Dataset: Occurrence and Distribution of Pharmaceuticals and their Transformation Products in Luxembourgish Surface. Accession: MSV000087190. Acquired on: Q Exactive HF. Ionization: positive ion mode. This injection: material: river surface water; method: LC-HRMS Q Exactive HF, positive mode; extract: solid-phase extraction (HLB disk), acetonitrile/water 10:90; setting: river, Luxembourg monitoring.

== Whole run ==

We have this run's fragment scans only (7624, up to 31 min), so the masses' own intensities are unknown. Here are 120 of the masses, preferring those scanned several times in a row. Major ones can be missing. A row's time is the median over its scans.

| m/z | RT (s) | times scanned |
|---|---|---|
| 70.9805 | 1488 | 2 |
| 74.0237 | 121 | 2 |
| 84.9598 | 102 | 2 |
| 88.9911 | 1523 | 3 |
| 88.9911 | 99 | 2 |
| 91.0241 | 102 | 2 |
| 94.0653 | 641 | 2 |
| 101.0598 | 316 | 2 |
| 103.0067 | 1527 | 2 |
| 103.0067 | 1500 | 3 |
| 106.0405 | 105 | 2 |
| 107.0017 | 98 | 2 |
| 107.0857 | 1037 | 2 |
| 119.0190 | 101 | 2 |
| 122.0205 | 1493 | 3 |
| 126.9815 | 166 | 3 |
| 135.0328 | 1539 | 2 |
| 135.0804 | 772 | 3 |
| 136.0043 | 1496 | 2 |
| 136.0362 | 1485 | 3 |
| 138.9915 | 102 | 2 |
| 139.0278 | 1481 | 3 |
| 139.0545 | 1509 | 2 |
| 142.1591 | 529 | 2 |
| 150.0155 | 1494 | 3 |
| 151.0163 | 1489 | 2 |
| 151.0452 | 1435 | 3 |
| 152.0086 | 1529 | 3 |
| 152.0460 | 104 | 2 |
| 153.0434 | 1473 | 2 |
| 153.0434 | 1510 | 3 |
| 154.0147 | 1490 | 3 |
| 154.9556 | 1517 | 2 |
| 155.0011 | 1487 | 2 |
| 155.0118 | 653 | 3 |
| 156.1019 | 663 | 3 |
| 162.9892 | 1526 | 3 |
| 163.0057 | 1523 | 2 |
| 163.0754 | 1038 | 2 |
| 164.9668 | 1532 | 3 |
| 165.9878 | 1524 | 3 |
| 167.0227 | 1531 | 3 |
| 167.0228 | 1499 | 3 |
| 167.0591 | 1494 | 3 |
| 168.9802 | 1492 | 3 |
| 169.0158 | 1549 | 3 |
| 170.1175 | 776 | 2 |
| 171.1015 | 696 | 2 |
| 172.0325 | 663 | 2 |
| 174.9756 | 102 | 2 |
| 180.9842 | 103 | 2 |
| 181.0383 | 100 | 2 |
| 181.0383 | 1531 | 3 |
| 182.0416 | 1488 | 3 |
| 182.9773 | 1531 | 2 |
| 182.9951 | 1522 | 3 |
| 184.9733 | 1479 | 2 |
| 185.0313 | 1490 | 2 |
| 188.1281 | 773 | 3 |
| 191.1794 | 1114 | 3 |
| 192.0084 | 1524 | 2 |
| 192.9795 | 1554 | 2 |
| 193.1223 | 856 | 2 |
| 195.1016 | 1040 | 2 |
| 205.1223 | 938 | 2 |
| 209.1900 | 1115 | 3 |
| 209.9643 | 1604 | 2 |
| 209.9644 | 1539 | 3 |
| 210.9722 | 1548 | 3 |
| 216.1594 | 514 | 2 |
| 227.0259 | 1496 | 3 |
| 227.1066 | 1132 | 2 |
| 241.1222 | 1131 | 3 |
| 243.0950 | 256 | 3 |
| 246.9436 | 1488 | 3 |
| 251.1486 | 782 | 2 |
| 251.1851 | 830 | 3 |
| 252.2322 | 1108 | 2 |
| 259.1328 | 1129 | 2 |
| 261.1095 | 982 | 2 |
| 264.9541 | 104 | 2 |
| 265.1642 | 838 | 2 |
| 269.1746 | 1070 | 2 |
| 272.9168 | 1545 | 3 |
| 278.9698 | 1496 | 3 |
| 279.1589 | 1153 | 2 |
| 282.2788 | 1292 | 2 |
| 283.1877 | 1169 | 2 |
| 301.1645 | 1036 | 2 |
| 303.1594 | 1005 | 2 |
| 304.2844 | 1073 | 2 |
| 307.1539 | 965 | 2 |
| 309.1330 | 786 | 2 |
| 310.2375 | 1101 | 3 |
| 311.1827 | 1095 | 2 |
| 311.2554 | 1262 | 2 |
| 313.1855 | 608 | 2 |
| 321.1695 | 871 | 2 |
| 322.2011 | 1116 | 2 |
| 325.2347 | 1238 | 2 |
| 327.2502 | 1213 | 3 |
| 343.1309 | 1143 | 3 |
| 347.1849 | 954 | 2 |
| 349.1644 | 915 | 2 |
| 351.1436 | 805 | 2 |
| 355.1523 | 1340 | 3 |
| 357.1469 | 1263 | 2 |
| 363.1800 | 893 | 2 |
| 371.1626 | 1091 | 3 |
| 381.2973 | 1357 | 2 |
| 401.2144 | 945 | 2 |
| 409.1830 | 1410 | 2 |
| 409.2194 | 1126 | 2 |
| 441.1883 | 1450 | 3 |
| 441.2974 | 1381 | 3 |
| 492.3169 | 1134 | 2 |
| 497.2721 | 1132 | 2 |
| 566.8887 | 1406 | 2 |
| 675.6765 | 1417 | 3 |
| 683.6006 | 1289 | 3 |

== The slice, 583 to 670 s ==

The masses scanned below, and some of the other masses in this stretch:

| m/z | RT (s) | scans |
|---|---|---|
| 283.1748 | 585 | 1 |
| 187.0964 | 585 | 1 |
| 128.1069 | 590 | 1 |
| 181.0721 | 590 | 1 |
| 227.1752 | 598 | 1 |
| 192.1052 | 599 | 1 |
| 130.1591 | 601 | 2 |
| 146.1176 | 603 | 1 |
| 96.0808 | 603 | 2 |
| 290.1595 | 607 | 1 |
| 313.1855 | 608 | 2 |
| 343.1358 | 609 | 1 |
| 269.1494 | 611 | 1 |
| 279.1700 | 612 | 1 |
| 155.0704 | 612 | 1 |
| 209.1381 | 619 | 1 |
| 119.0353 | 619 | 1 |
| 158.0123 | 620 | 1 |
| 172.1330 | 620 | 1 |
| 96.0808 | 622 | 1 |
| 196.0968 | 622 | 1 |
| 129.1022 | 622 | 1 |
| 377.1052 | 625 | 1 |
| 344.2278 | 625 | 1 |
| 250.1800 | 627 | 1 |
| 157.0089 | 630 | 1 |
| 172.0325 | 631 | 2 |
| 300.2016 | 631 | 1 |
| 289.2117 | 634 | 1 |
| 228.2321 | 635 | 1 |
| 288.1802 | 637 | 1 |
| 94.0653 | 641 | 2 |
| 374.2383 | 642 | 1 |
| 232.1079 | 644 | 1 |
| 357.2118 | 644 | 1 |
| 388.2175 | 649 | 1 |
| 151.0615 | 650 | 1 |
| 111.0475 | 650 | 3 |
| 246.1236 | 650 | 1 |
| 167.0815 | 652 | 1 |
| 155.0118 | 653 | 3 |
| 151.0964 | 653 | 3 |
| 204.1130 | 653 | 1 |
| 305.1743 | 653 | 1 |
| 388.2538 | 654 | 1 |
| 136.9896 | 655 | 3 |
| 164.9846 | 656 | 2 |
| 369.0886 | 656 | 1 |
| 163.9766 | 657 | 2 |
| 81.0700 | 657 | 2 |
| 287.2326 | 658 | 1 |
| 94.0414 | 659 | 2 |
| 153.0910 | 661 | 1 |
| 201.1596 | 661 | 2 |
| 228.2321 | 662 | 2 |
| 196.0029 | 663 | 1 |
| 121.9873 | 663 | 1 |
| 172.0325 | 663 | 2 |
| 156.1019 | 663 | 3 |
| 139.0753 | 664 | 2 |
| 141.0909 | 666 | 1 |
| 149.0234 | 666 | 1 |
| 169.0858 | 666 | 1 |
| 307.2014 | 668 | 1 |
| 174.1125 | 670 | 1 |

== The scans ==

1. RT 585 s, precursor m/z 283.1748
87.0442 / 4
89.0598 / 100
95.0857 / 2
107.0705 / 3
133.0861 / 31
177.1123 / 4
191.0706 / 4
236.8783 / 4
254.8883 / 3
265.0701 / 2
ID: Likely Hexaethylene glycol, OCCOCCOCCOCCOCCOCCO (C12H26O7, [M+H]+). (p = 0.80). Class: Organooxygen compounds.
Ranked candidates for C12H26O7 [M+H]+:
80% Hexaethylene glycol, OCCOCCOCCOCCOCCOCCO
20% something else
Peak assignments:
89.0598 C4H9O2+
133.0861 C6H13O3+
177.1123 C8H17O4+

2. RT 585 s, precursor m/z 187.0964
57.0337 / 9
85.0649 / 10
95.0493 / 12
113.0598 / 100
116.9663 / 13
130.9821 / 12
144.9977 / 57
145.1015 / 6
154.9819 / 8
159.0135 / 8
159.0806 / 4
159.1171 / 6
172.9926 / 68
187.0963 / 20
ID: Tentative composition C9H15O4+. Another ion of the same compound would help confirm this.

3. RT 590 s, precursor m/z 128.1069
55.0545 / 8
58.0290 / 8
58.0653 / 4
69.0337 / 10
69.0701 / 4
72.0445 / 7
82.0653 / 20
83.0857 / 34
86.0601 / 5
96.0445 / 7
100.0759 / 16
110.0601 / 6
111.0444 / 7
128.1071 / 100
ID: C7H14NO+; most likely C7H13NO as [M+H]+. No structure assigned. (p = 0.81).
Peak assignments:
55.0545 C4H7+
58.0290 C2H4NO+
58.0653 C3H8N+
69.0337 C4H5O+
69.0701 C5H9+
72.0445 C3H6NO+
82.0653 C5H8N+
83.0857 C6H11+
86.0601 C4H8NO+
100.0759 C5H10NO+
128.1071 C7H14NO+ precursor

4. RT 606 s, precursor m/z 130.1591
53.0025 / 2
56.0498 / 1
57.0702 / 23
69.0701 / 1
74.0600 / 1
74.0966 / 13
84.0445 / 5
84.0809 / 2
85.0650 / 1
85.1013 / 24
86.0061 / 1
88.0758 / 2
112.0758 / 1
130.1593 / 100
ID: Composition C8H20N+; not identified further. (p = 1.00). Class: Organonitrogen compounds.
Peak assignments:
57.0702 C4H9+
69.0701 C5H9+
74.0966 C4H12N+
85.1013 C6H13+
130.1593 C8H20N+ precursor

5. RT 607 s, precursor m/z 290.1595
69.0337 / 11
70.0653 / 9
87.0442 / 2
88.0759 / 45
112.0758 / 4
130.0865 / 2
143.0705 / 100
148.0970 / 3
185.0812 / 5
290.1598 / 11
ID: C13H24NO6+; most likely C13H23NO6 as [M+H]+. No structure assigned. (p = 0.85).
Peak assignments:
69.0337 C4H5O+
70.0653 C4H8N+
88.0759 C4H10NO+
143.0705 C7H11O3+
185.0812 C9H13O4+
290.1598 C13H24NO6+ precursor

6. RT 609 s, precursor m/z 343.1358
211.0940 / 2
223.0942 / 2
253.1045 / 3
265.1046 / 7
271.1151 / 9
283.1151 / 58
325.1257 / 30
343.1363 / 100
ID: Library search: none. Candidate ion formulas, none certain: C14H24NaO8+, score 0.64. The first would be C14H24O8 as [M+Na]+. Under C14H24NaO8+: assigned ions: 325.1257 C14H22NaO7+, 283.1151 C12H20NaO6+, 271.1151 C11H20NaO6+, 265.1046 C12H18NaO5+, 253.1045 C11H18NaO5+, 211.0940 C9H16NaO4+. Neutral losses: H2O to 325.1257, C2H4O2 to 283.1151.

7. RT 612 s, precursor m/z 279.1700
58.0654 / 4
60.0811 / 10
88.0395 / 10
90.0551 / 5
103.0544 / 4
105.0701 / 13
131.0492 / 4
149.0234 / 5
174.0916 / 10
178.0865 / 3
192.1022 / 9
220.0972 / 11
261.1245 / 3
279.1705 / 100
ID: Tentative composition C15H23N2O3+. (p = 0.83).
Peak assignments:
58.0654 C3H8N+
60.0811 C3H10N+
88.0395 C3H6NO2+
90.0551 C3H8NO2+
103.0544 C8H7+
105.0701 C8H9+
131.0492 C9H7O+
149.0234 C8H5O3+
174.0916 C11H12NO+
178.0865 C10H12NO2+
192.1022 C11H14NO2+
220.0972 C12H14NO3+
279.1705 C15H23N2O3+ precursor

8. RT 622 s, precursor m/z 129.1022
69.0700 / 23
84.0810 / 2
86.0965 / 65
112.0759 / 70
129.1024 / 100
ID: Composition C6H13N2O+; not identified further. (p = 1.00).
Peak assignments:
69.0700 C5H9+
86.0965 C5H12N+
112.0759 C6H10NO+
129.1024 C6H13N2O+ precursor

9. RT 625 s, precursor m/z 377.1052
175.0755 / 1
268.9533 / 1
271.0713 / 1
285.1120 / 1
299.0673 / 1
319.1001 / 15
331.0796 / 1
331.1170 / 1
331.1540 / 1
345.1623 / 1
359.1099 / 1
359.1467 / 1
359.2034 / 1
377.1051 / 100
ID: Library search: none. Candidate ion formulas, none certain: C19H21O6S+, score 0.27.

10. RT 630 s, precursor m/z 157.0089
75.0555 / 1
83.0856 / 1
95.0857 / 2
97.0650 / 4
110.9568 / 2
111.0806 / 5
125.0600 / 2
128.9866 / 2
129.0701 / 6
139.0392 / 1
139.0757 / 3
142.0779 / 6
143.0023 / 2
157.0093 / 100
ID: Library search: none. No formula scored well.

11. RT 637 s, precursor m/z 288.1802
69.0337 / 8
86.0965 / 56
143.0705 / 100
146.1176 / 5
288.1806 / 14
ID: C14H26NO5+; most likely C14H25NO5 as [M+H]+. No structure assigned. (p = 0.78).
Peak assignments:
69.0337 C4H5O+
86.0965 C5H12N+
143.0705 C7H11O3+
146.1176 C7H16NO2+
288.1806 C14H26NO5+ precursor

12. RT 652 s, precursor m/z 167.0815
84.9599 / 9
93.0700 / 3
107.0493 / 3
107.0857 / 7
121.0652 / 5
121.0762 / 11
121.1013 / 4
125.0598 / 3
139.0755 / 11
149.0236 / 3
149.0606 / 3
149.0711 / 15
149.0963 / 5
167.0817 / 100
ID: C8H11N2O2+; most likely C8H10N2O2 as [M+H]+. No structure assigned.

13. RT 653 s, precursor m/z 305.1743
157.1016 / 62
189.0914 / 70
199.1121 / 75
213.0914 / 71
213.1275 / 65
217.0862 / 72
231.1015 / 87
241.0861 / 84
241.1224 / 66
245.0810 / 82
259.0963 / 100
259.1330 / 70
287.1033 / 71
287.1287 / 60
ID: Tentative composition C18H25O4+. (p = 0.60).
Peak assignments:
157.1016 C12H13+
189.0914 C12H13O2+
199.1121 C14H15O+
213.1275 C15H17O+
217.0862 C13H13O3+
231.1015 C14H15O3+
241.1224 C16H17O2+
259.1330 C16H19O3+

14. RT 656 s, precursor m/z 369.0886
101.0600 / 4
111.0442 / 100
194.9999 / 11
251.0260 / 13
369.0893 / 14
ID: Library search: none. Candidate ion formulas, none certain: C20H18O5P+, score 0.87; C21H18ClO4+, score 0.10. The first would be C20H17O5P as [M+H]+. Small ions: 111.0442 C6H7O2+.

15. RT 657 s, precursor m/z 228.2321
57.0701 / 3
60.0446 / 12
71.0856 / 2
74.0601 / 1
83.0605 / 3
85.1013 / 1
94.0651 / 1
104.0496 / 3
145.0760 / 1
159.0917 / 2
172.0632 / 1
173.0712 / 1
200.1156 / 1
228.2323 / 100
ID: C14H30NO+; most likely C14H29NO as [M+H]+. No structure assigned. (p = 0.95).
Ranked candidates for C14H29NO [M+H]+:
48% N-dodecylacetamide, CCCCCCCCCCCCNC(C)=O
3% CC(=O)NCCCCCCCCCC(C)C (in silico)
49% something else
Peak assignments:
57.0701 C4H9+
60.0446 C2H6NO+
71.0856 C5H11+
74.0601 C3H8NO+
85.1013 C6H13+
228.2323 C14H30NO+ precursor

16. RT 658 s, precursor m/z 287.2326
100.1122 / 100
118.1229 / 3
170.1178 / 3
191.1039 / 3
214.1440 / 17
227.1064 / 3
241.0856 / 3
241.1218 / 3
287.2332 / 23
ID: C15H31N2O3+; most likely C15H30N2O3 as [M+H]+. No structure assigned. (p = 0.91). Class: Fatty Acyls.
Ranked candidates for C15H30N2O3 [M+H]+:
13% CCN(CC)CCOC(=O)CCCCCCCC(N)=O (in silico)
87% something else
Peak assignments:
100.1122 C6H14N+
214.1440 C11H20NO3+
287.2332 C15H31N2O3+ precursor

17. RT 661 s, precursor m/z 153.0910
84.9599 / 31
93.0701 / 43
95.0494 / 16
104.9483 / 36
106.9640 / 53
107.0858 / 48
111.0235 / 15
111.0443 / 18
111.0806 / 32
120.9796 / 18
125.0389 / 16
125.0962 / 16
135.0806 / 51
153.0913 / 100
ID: Composition C9H13O2+; not identified further. (p = 0.96).
Peak assignments:
93.0701 C7H9+
95.0494 C6H7O+
107.0858 C8H11+
111.0443 C6H7O2+
111.0806 C7H11O+
125.0962 C8H13O+
135.0806 C9H11O+
153.0913 C9H13O2+ precursor

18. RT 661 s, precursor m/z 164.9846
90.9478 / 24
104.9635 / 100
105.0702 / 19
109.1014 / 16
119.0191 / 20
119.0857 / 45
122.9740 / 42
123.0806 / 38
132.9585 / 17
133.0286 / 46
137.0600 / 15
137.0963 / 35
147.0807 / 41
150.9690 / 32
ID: Likely iron adduct ion: FeC3H9O4+. This scan alone may not settle the call. (p = 0.95)

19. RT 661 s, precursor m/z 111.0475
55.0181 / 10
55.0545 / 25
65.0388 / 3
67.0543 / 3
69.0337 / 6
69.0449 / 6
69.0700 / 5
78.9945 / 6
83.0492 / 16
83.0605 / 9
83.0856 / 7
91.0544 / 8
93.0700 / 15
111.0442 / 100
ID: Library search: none. No formula scored well.

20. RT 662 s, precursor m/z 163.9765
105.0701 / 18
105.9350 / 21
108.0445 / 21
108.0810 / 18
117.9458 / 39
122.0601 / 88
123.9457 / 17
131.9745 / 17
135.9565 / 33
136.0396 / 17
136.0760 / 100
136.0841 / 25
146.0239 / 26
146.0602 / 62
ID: Reads as inorganic or metal-containing ion. This scan alone may not settle the call. (p = 0.78)

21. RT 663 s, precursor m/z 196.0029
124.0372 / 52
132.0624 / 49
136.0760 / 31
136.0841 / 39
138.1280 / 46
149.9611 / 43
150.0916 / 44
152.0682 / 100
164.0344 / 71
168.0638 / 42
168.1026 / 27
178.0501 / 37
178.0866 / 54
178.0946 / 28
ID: Likely iron adduct ion: FeC4H12O5+. This scan alone may not settle the call. (p = 0.95)

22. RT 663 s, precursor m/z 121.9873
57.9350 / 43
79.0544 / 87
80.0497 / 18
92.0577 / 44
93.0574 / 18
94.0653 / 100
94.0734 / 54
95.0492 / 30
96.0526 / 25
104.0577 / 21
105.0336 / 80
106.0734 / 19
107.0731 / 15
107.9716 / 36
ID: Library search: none. No formula scored well.

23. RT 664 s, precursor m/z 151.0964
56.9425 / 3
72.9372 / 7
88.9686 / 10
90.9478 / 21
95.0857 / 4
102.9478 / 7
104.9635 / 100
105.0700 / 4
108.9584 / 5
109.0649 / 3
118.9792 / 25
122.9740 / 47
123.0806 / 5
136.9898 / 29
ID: C6H15O4+; most likely C6H14O4 as [M+H]+. No structure assigned. Much of the strong signal is not assigned to this ion.

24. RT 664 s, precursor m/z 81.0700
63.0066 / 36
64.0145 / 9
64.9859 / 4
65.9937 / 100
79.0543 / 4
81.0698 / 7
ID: Composition C6H9+; not identified further. May be an in-source fragment.

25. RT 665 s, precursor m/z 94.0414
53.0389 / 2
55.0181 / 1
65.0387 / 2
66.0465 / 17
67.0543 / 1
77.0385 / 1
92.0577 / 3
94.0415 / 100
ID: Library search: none. No formula scored well. Neutral losses: CO to 66.0465. Small ions: 65.0387 C5H5+, 53.0389 C4H5+.

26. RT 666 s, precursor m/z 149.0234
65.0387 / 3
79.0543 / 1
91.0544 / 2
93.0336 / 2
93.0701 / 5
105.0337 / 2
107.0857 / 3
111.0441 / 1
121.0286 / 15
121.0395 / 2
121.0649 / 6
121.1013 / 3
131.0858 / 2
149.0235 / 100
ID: Composition C8H5O3+; not identified further. (p = 1.00).
Peak assignments:
65.0387 C5H5+
93.0336 C6H5O+
105.0337 C7H5O+
121.0286 C7H5O2+
149.0235 C8H5O3+ precursor

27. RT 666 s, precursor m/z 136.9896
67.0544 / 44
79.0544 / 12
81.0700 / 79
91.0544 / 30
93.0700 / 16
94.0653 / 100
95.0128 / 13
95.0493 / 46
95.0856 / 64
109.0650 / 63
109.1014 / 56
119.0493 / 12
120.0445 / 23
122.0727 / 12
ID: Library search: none. No formula scored well.

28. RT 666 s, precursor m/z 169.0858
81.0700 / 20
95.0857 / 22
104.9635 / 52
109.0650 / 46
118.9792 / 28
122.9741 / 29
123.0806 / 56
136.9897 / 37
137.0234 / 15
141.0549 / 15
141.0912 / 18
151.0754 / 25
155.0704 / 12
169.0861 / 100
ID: C9H13O3+; most likely C9H12O3 as [M+H]+. No structure assigned. (p = 0.75).
Ranked candidates for C9H12O3 [M+H]+:
10% Epoxyoxophorone, CC1(C)CC(=O)C2OC2(C)C1=O
90% something else
Peak assignments:
81.0700 C6H9+
95.0857 C7H11+
109.0650 C7H9O+
123.0806 C8H11O+
141.0549 C7H9O3+
141.0912 C8H13O2+
151.0754 C9H11O2+
155.0704 C8H11O3+
169.0861 C9H13O3+ precursor

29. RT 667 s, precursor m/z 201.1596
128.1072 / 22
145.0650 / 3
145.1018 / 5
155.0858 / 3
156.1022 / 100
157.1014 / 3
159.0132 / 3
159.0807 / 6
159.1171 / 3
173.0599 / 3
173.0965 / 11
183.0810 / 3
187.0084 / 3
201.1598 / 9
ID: C10H21N2O2+; most likely C10H20N2O2 as [M+H]+. No structure assigned. (p = 0.87).
Peak assignments:
128.1072 C7H14NO+
156.1022 C8H14NO2+
201.1598 C10H21N2O2+ precursor

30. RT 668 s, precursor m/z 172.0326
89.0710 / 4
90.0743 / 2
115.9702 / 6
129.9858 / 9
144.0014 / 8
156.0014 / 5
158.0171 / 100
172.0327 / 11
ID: Reads as metal adduct ion. (p = 0.56)

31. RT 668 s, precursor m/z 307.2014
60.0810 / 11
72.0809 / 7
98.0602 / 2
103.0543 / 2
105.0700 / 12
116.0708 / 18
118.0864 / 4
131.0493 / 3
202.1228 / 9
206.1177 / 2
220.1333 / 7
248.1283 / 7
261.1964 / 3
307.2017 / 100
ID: Composition C17H27N2O3+; not identified further. (p = 0.94). Class: Carboxylic acids and derivatives.
Ranked candidates for C17H27N2O3 [M]+:
19% CC(C)C(NC(=O)C(Cc1ccccc1)[N+](C)(C)C)C(=O)O (in silico)
81% something else
Peak assignments:
60.0810 C3H10N+
72.0809 C4H10N+
98.0602 C5H8NO+
103.0543 C8H7+
105.0700 C8H9+
116.0708 C5H10NO2+
118.0864 C5H12NO2+
131.0493 C9H7O+
202.1228 C13H16NO+
206.1177 C12H16NO2+
220.1333 C13H18NO2+
248.1283 C14H18NO3+
261.1964 C16H25N2O+
307.2017 C17H27N2O3+ precursor

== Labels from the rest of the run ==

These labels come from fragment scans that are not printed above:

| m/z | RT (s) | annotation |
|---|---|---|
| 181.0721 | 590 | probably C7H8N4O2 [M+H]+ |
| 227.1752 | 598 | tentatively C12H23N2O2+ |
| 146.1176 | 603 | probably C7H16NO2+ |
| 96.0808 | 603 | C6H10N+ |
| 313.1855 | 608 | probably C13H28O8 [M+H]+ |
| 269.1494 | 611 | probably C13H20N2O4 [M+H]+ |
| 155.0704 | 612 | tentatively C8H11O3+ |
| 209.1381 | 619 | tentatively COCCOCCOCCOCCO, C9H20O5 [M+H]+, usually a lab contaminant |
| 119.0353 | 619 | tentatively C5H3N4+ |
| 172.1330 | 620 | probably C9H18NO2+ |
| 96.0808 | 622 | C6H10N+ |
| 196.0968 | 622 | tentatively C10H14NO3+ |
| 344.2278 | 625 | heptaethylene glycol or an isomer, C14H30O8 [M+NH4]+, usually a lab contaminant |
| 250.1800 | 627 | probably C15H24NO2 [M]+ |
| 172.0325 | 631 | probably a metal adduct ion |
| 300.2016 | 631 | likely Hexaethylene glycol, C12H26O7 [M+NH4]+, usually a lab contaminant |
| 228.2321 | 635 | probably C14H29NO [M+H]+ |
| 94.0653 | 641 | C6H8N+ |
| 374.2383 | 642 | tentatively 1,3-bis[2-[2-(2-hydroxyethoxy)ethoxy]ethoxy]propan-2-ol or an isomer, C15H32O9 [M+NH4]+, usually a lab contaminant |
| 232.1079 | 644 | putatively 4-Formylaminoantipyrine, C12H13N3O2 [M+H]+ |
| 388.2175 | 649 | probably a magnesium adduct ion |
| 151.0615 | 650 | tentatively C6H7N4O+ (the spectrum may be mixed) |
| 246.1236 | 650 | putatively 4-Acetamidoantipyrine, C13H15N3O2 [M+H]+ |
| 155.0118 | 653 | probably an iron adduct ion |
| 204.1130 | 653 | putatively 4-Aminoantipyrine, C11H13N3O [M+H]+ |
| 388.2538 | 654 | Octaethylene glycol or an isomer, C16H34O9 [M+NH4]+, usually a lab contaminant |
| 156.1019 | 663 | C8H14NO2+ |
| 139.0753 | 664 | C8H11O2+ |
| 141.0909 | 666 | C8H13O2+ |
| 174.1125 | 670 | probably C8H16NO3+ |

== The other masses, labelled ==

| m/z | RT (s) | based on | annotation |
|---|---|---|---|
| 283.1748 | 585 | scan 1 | likely Hexaethylene glycol, C12H26O7 [M+H]+, usually a lab contaminant |
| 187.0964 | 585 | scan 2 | tentatively C9H15O4+ |
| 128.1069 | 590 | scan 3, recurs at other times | probably C7H13NO [M+H]+ (perhaps background, or a peak's tail) |
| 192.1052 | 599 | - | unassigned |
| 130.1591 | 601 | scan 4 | C8H20N+ |
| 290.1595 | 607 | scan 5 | probably C13H23NO6 [M+H]+ |
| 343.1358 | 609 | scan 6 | unassigned |
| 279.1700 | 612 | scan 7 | tentatively C15H23N2O3+ |
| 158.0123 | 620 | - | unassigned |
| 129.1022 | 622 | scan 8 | C6H13N2O+ |
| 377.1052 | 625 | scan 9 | unassigned |
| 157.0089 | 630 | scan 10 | unassigned |
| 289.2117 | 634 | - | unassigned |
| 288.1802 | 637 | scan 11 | probably C14H25NO5 [M+H]+ |
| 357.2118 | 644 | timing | probably [M+H]+ of the molecule that gives 374.2383 (C15H32O9), usually a lab contaminant |
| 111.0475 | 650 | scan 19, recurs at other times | unassigned (perhaps background, or a peak's tail) |
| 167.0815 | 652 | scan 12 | probably C8H10N2O2 [M+H]+ |
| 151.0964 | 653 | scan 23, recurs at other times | probably C6H14O4 [M+H]+ (the spectrum may be mixed) (perhaps background, or a peak's tail) |
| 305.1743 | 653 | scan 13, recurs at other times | tentatively C18H25O4+ (perhaps background, or a peak's tail) |
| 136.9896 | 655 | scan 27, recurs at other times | unassigned (perhaps background, or a peak's tail) |
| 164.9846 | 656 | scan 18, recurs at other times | probably an iron adduct ion (perhaps background, or a peak's tail) |
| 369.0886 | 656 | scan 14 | unassigned |
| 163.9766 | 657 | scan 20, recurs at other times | probably an inorganic or metal-containing ion (perhaps background, or a peak's tail) |
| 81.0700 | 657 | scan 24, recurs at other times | probably C6H9+ (perhaps background, or a peak's tail) |
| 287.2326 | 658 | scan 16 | probably C15H30N2O3 [M+H]+ |
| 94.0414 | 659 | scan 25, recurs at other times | unassigned (perhaps background, or a peak's tail) |
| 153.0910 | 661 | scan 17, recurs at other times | C9H13O2+ (perhaps background, or a peak's tail) |
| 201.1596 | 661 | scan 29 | probably C10H20N2O2 [M+H]+ |
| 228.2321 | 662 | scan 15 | probably C14H29NO [M+H]+ |
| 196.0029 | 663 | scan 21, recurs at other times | probably an iron adduct ion (perhaps background, or a peak's tail) |
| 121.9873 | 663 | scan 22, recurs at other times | unassigned (perhaps background, or a peak's tail) |
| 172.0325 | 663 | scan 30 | probably a metal adduct ion |
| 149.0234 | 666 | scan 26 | C8H5O3+ |
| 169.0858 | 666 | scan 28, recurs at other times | probably C9H12O3 [M+H]+ (perhaps background, or a peak's tail) |
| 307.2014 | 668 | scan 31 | C17H27N2O3+ |

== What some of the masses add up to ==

- At 642 s, 2 masses probably come from one molecule, tentatively 1,3-bis[2-[2-(2-hydroxyethoxy)ethoxy]ethoxy]propan-2-ol or an isomer (C15H32O9), usually a lab contaminant: 374.2383 [M+NH4]+ and 357.2118 [M+H]+.